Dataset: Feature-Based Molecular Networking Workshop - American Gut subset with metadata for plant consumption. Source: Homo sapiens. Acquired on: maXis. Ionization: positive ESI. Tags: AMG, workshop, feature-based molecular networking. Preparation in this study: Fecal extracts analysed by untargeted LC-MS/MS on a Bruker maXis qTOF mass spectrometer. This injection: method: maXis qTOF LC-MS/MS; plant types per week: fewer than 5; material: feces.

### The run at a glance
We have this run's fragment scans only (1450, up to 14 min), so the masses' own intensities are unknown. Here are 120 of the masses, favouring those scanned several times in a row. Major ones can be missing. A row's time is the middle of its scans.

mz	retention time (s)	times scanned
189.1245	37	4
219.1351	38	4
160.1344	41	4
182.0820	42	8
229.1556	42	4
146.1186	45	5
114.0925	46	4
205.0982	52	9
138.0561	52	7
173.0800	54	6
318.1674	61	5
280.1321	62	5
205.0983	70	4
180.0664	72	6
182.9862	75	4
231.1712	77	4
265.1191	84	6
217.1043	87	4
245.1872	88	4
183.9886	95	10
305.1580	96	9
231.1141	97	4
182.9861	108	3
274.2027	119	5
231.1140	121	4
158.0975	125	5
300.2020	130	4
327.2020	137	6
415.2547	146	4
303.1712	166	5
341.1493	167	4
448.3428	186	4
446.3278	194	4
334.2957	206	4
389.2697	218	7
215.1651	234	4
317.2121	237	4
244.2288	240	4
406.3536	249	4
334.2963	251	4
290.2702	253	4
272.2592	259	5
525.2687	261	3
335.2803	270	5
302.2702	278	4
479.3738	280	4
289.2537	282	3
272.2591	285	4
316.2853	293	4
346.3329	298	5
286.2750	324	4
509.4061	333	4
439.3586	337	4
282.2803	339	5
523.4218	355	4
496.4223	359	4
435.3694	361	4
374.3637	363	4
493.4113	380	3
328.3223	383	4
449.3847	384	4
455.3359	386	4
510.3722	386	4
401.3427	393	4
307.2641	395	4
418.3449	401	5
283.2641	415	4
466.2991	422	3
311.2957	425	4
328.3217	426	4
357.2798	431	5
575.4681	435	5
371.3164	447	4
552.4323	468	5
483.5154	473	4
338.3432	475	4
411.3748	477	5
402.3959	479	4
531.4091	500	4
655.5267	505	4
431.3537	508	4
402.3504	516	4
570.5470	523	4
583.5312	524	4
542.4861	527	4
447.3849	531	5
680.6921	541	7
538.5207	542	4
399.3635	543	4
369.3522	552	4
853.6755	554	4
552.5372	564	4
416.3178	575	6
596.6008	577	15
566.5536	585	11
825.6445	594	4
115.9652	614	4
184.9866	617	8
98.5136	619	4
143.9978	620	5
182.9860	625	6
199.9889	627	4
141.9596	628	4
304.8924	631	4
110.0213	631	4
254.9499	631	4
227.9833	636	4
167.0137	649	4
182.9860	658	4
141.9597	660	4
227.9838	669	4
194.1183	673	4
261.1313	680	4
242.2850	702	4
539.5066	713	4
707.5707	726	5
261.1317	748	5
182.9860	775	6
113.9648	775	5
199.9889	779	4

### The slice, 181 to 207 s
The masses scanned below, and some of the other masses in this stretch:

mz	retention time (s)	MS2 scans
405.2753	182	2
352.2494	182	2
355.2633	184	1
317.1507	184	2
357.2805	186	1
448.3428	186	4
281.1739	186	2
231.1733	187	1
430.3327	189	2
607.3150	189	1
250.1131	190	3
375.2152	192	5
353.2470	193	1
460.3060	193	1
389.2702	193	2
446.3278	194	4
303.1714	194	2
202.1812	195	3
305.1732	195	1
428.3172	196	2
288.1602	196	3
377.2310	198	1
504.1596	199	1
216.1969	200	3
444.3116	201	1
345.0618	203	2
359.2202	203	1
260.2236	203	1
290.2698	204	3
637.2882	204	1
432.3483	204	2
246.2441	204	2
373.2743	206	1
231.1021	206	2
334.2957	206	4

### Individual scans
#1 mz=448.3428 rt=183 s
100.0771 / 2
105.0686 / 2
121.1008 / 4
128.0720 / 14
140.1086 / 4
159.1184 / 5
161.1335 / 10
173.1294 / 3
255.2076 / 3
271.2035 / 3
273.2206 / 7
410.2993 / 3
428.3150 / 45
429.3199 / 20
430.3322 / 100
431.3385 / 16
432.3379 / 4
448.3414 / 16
Tentative composition C27H46NO4+. This spectrum alone may not be enough to confirm it. (p = 0.57).
Peak formulas, by exact mass:
- 448.3414 precursor
- 430.3322 C27H44NO3+ loss of H2O
- 161.1335 C12H17+
- 159.1184 C12H15+
- 128.0720 C6H10NO2+

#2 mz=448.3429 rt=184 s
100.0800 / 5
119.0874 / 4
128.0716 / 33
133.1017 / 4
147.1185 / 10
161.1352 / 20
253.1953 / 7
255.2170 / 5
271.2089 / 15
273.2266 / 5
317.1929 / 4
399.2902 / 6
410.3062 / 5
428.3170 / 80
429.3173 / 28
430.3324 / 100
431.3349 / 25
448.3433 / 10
Ion formula C27H46NO4+; adduct and structure open.

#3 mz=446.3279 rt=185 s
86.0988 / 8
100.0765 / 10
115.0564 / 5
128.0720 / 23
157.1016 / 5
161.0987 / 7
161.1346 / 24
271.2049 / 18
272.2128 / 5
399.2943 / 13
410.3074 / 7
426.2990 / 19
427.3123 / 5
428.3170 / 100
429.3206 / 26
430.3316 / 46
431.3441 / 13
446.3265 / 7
Ion formula C27H44NO4+; adduct and structure open. A better scan would help confirm this.

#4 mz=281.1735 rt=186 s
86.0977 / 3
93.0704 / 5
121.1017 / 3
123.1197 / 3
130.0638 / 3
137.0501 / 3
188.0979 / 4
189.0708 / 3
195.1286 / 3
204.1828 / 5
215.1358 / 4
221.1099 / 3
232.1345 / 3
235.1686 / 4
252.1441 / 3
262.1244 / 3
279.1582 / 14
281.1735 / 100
Mass differences fit CH2O2 to 235.1686. By mass alone: 121.1017 C9H13+, 93.0704 C7H9+, 86.0977 C5H12N+.

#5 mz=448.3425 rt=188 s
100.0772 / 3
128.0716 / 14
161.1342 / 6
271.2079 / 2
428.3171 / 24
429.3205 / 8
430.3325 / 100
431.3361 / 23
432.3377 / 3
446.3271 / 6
Ion formula C27H46NO4+; adduct and structure open. (p = 1.00). Likely class: Steroids and steroid derivatives.
Peak formulas, by exact mass:
- 430.3325 C27H44NO3+ loss of H2O
- 161.1342 C12H17+
- 128.0716 C6H10NO2+

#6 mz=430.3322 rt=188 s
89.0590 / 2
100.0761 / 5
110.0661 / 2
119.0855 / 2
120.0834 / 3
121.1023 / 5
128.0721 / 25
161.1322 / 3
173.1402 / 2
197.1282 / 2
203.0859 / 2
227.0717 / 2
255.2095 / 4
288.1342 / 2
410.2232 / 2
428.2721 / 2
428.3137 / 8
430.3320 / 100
Ion formula C27H44NO3+; adduct and structure open. (p = 0.97).
Peak formulas, by exact mass:
- 430.3320 precursor
- 203.0859 C16H11+
- 128.0721 C6H10NO2+
- 121.1023 C9H13+
- 119.0855 C9H11+
- 100.0761 C5H10NO+

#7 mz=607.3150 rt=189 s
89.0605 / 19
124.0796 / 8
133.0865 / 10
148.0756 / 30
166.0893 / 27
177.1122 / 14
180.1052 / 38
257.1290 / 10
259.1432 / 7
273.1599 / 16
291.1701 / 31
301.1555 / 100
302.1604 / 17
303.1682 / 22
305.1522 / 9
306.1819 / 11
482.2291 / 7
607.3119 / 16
Tentative composition C33H43N4O7+. (p = 0.80). Likely class: Tetrapyrroles and derivatives.
Peak formulas, by exact mass:
- 607.3119 precursor
- 482.2291 C26H32N3O6+
- 306.1819 C16H24N3O3+
- 305.1522 C16H21N2O4+
- 303.1682 C12H23N4O5+
- 301.1555 C17H21N2O3+
- 273.1599 C16H21N2O2+
- 257.1290 C15H17N2O2+
Structure candidates for C33H42N4O7 [M+H]+, most likely first:
- CCC1=C(C)C(Cc2[nH]c(CC34NC(C=C5NC(=O)C(C)C5CC)=C(C)C3(CCC(=O)O)O4)c(CCC(=O)O)c2C)=NC1=O, p=0.19
- CCC1=C(C)C(Cc2[nH]c(CC3=C(CCC(=O)O)C(=CO)C(C=C4NC(=O)C(C)C4CC)N3)c(CCC(=O)O)c2C)=NC1=O, p=0.10
- C=CC1=C(C)C(Cc2[nH]c(Cc3[nH]c(C=C4NC(=O)C(C)C4CC)c(C)c3CC(O)C(=O)O)c(CCC(=O)O)c2C)NC1=O, p=0.07
- not listed, p=0.64

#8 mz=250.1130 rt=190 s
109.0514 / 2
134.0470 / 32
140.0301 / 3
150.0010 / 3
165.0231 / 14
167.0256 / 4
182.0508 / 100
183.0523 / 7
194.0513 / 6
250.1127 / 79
Ion C11H16N5S+, likely [M+H]+ of C11H15N5S; structure open. (p = 0.98). Likely class: Imidazopyrimidines.
Peak formulas, by exact mass:
- 250.1127 precursor
- 194.0513 C7H8N5S+ loss of C4H8
- 182.0508 C6H8N5S+ loss of C5H8
- 165.0231 C6H5N4S+ loss of C5H11N
- 134.0470 C5H4N5+
Structure candidates for C11H15N5S [M+H]+, most likely first:
- N-(3-methylbut-2-enyl)-2-methylsulfanyl-7H-purin-6-amine, CSc1nc(NCC=C(C)C)c2[nH]cnc2n1, p=0.34
- not listed, p=0.66

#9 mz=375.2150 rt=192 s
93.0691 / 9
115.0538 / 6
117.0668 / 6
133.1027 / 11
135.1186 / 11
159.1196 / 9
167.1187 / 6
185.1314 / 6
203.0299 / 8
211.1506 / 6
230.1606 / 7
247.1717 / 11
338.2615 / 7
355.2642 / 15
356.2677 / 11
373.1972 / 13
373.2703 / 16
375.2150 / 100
Tentative composition C20H32NaO5+.

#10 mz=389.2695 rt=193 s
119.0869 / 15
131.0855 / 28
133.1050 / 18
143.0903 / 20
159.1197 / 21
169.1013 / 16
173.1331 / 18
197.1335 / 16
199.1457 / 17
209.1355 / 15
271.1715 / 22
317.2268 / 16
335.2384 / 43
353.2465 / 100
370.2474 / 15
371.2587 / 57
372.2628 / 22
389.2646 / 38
Ion formula C24H37O4+; adduct and structure open.

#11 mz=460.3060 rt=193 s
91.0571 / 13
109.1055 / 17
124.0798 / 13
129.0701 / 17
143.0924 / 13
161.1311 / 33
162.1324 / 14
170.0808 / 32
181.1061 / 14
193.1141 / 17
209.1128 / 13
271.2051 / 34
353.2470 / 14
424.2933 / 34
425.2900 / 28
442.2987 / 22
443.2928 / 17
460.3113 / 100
Tentative composition C27H42NO5+.

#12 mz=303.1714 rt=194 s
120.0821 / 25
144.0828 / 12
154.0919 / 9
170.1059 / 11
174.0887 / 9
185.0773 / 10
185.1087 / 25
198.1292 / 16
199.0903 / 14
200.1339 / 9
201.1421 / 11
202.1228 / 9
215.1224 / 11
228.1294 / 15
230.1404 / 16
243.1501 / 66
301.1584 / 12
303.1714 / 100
Ion C17H23N2O3+, likely [M+H]+ of C17H22N2O3; structure open.

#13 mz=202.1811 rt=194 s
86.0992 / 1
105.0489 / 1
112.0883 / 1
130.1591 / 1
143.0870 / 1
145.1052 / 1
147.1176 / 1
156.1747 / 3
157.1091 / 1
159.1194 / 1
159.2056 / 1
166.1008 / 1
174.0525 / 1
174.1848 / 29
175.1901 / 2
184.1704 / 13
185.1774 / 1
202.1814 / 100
Ion formula C11H24NO2+; adduct and structure open. A better scan would help confirm this.

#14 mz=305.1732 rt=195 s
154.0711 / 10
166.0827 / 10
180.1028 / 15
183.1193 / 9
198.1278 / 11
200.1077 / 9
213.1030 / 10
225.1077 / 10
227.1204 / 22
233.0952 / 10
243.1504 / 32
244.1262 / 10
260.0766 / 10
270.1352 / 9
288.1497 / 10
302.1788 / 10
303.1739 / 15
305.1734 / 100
Not annotated.

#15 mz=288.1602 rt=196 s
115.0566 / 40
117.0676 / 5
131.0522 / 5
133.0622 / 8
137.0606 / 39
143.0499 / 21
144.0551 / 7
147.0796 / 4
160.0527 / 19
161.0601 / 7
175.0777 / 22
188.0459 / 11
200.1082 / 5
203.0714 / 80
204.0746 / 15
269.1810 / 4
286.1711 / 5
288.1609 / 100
Ion formula C17H22NO3+; adduct and structure open. A better scan would help confirm this. (p = 0.98).
Peak formulas, by exact mass:
- 288.1609 precursor
- 203.0714 C12H11O3+ loss of C5H11N
- 200.1082 C13H14NO+ loss of C4H8O2
- 161.0601 C10H9O2+
- 160.0527 C10H8O2+•
- 143.0499 C10H7O+
- 137.0606 C8H9O2+

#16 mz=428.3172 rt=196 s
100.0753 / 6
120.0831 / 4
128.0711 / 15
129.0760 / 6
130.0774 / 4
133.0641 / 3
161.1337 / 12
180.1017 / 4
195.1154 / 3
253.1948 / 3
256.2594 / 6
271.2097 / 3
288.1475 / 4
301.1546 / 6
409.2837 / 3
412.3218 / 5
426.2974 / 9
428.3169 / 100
Tentative composition C27H42NO3+.

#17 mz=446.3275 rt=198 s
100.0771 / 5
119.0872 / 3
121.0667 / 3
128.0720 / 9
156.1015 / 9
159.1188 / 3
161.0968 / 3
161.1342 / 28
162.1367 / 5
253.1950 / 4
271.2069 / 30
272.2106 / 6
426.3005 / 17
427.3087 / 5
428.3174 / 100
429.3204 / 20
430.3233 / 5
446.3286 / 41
Ion formula C27H44NO4+; adduct and structure open. (p = 1.00). Likely class: Steroids and steroid derivatives.
Peak formulas, by exact mass:
- 446.3286 precursor
- 428.3174 C27H42NO3+ loss of H2O
- 271.2069 C19H27O+
- 161.1342 C12H17+
- 128.0720 C6H10NO2+
- 100.0771 C5H10NO+

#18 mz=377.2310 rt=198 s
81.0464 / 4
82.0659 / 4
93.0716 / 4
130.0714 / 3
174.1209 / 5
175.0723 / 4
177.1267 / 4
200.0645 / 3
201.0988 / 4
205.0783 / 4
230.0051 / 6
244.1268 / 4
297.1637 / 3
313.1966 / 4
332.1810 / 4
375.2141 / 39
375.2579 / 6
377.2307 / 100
By mass alone: 82.0659 C5H8N+.

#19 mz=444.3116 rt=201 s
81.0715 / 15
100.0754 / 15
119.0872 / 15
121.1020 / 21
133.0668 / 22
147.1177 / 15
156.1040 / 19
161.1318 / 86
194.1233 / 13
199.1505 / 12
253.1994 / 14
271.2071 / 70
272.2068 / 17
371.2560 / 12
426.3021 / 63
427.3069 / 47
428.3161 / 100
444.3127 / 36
Ion formula C27H42NO4+; adduct and structure open.

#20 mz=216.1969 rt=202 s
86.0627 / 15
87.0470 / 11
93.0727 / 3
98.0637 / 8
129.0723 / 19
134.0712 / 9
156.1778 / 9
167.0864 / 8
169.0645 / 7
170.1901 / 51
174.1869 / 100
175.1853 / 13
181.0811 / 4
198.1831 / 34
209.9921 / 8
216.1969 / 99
Tentative composition C12H26NO2+. This spectrum alone may not be enough to confirm it.

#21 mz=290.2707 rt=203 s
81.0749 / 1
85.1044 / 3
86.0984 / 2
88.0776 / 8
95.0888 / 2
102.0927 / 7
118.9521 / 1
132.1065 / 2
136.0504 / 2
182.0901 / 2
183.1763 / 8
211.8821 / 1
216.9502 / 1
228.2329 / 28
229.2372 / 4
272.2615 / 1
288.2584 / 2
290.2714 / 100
Tentative composition C16H36NO3+. (p = 0.59).
Peak formulas, by exact mass:
- 290.2714 precursor
- 272.2615 C16H34NO2+ loss of H2O
- 228.2329 C14H30NO+ loss of C2H6O2
- 102.0927 C5H12NO+

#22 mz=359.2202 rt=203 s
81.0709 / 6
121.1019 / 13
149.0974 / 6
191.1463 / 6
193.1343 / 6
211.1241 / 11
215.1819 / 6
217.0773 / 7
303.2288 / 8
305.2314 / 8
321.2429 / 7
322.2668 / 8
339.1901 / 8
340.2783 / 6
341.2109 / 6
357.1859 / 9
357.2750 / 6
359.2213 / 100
Tentative composition C20H32NaO4+.

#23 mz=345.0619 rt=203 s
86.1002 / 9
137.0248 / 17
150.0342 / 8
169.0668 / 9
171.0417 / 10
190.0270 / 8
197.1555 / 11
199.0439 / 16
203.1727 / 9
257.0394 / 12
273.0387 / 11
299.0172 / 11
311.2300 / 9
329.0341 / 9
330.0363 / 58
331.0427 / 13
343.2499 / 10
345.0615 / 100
Tentative composition C17H13O8+.

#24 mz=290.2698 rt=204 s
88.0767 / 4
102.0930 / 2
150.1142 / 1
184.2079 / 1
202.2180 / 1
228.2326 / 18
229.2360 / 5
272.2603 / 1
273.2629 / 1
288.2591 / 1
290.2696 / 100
Ion C16H36NO3+, likely [M+H]+ of C16H35NO3; structure open. (p = 0.78).
Peak formulas, by exact mass:
- 290.2696 precursor
- 272.2603 C16H34NO2+ loss of H2O
- 228.2326 C14H30NO+ loss of C2H6O2
- 184.2079 C12H26N+
- 150.1142 C6H16NO3+
- 88.0767 C4H10NO+
Structure candidates for C16H35NO3 [M+H]+, most likely first:
- N,N-bis(2-hydroxyethyl)dodecan-1-amine oxide, CCCCCCCCCCCC[N+]([O-])(CCO)CCO, p=0.23
- 2-[decyl-[2-(2-hydroxyethoxy)ethyl]amino]ethanol, CCCCCCCCCCN(CCO)CCOCCO, p=0.21
- 1-[bis(2-hydroxyethyl)amino]dodecan-2-ol, CCCCCCCCCCC(O)CN(CCO)CCO, p=0.05
- not listed, p=0.51

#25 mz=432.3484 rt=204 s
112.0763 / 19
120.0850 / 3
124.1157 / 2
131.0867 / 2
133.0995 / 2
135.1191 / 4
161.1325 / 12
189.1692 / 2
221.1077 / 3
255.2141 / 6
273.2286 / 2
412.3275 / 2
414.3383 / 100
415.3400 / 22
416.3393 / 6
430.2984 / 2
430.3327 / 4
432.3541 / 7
Tentative composition C27H46NO3+. A better scan would help confirm this. (p = 0.89).
Peak formulas, by exact mass:
- 432.3541 precursor
- 414.3383 C27H44NO2+ loss of H2O
- 161.1325 C12H17+
- 112.0763 C6H10NO+

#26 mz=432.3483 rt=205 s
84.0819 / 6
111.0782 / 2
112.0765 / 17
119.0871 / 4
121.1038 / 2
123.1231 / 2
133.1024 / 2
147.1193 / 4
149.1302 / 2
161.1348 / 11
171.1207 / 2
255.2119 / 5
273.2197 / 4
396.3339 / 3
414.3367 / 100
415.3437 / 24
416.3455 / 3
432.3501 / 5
Tentative composition C27H46NO3+. This spectrum alone may not be enough to confirm it. (p = 0.59).
Peak formulas, by exact mass:
- 432.3501 precursor
- 414.3367 C27H44NO2+ loss of H2O
- 255.2119 C19H27+
- 112.0765 C6H10NO+
- 84.0819 C5H10N+

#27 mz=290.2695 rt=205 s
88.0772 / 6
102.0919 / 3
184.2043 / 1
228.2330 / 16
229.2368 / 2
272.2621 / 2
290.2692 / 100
Tentative composition C16H36NO3+. This spectrum alone may not be enough to confirm it. (p = 0.73).
Peak formulas, by exact mass:
- 290.2692 precursor
- 228.2330 C14H30NO+ loss of C2H6O2
- 102.0919 C5H12NO+
- 88.0772 C4H10NO+
Structure candidates for C16H35NO3 [M+H]+, most likely first:
- N,N-bis(2-hydroxyethyl)dodecan-1-amine oxide, CCCCCCCCCCCC[N+]([O-])(CCO)CCO, p=0.25
- not listed, p=0.75

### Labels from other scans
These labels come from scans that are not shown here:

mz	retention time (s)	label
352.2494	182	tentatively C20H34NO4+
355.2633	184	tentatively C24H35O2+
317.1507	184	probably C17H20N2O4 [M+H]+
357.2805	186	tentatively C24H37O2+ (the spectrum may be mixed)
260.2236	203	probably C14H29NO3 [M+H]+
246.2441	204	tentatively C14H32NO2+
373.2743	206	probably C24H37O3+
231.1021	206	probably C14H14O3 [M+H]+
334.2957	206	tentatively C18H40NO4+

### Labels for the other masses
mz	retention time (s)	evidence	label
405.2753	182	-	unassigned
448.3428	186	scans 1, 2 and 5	tentatively C27H46NO4+
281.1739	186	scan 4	unassigned
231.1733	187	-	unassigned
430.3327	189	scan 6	C27H44NO3+
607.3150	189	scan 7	tentatively C33H43N4O7+
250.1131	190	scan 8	probably C11H15N5S [M+H]+
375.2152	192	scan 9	tentatively C20H32NaO5+
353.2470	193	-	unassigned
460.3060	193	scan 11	tentatively C27H42NO5+
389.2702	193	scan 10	probably C24H37O4+
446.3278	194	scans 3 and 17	probably C27H44NO4+
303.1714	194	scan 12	probably C17H22N2O3 [M+H]+
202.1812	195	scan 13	probably C11H24NO2+
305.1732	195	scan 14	unassigned
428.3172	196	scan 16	tentatively C27H42NO3+
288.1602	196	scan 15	probably C17H22NO3+
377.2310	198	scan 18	unassigned
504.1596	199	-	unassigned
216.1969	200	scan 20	tentatively C12H26NO2+
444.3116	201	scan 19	probably C27H42NO4+
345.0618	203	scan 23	tentatively C17H13O8+
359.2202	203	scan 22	tentatively C20H32NaO4+
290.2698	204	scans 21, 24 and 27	probably C16H35NO3 [M+H]+
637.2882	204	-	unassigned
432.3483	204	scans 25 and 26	tentatively C27H46NO3+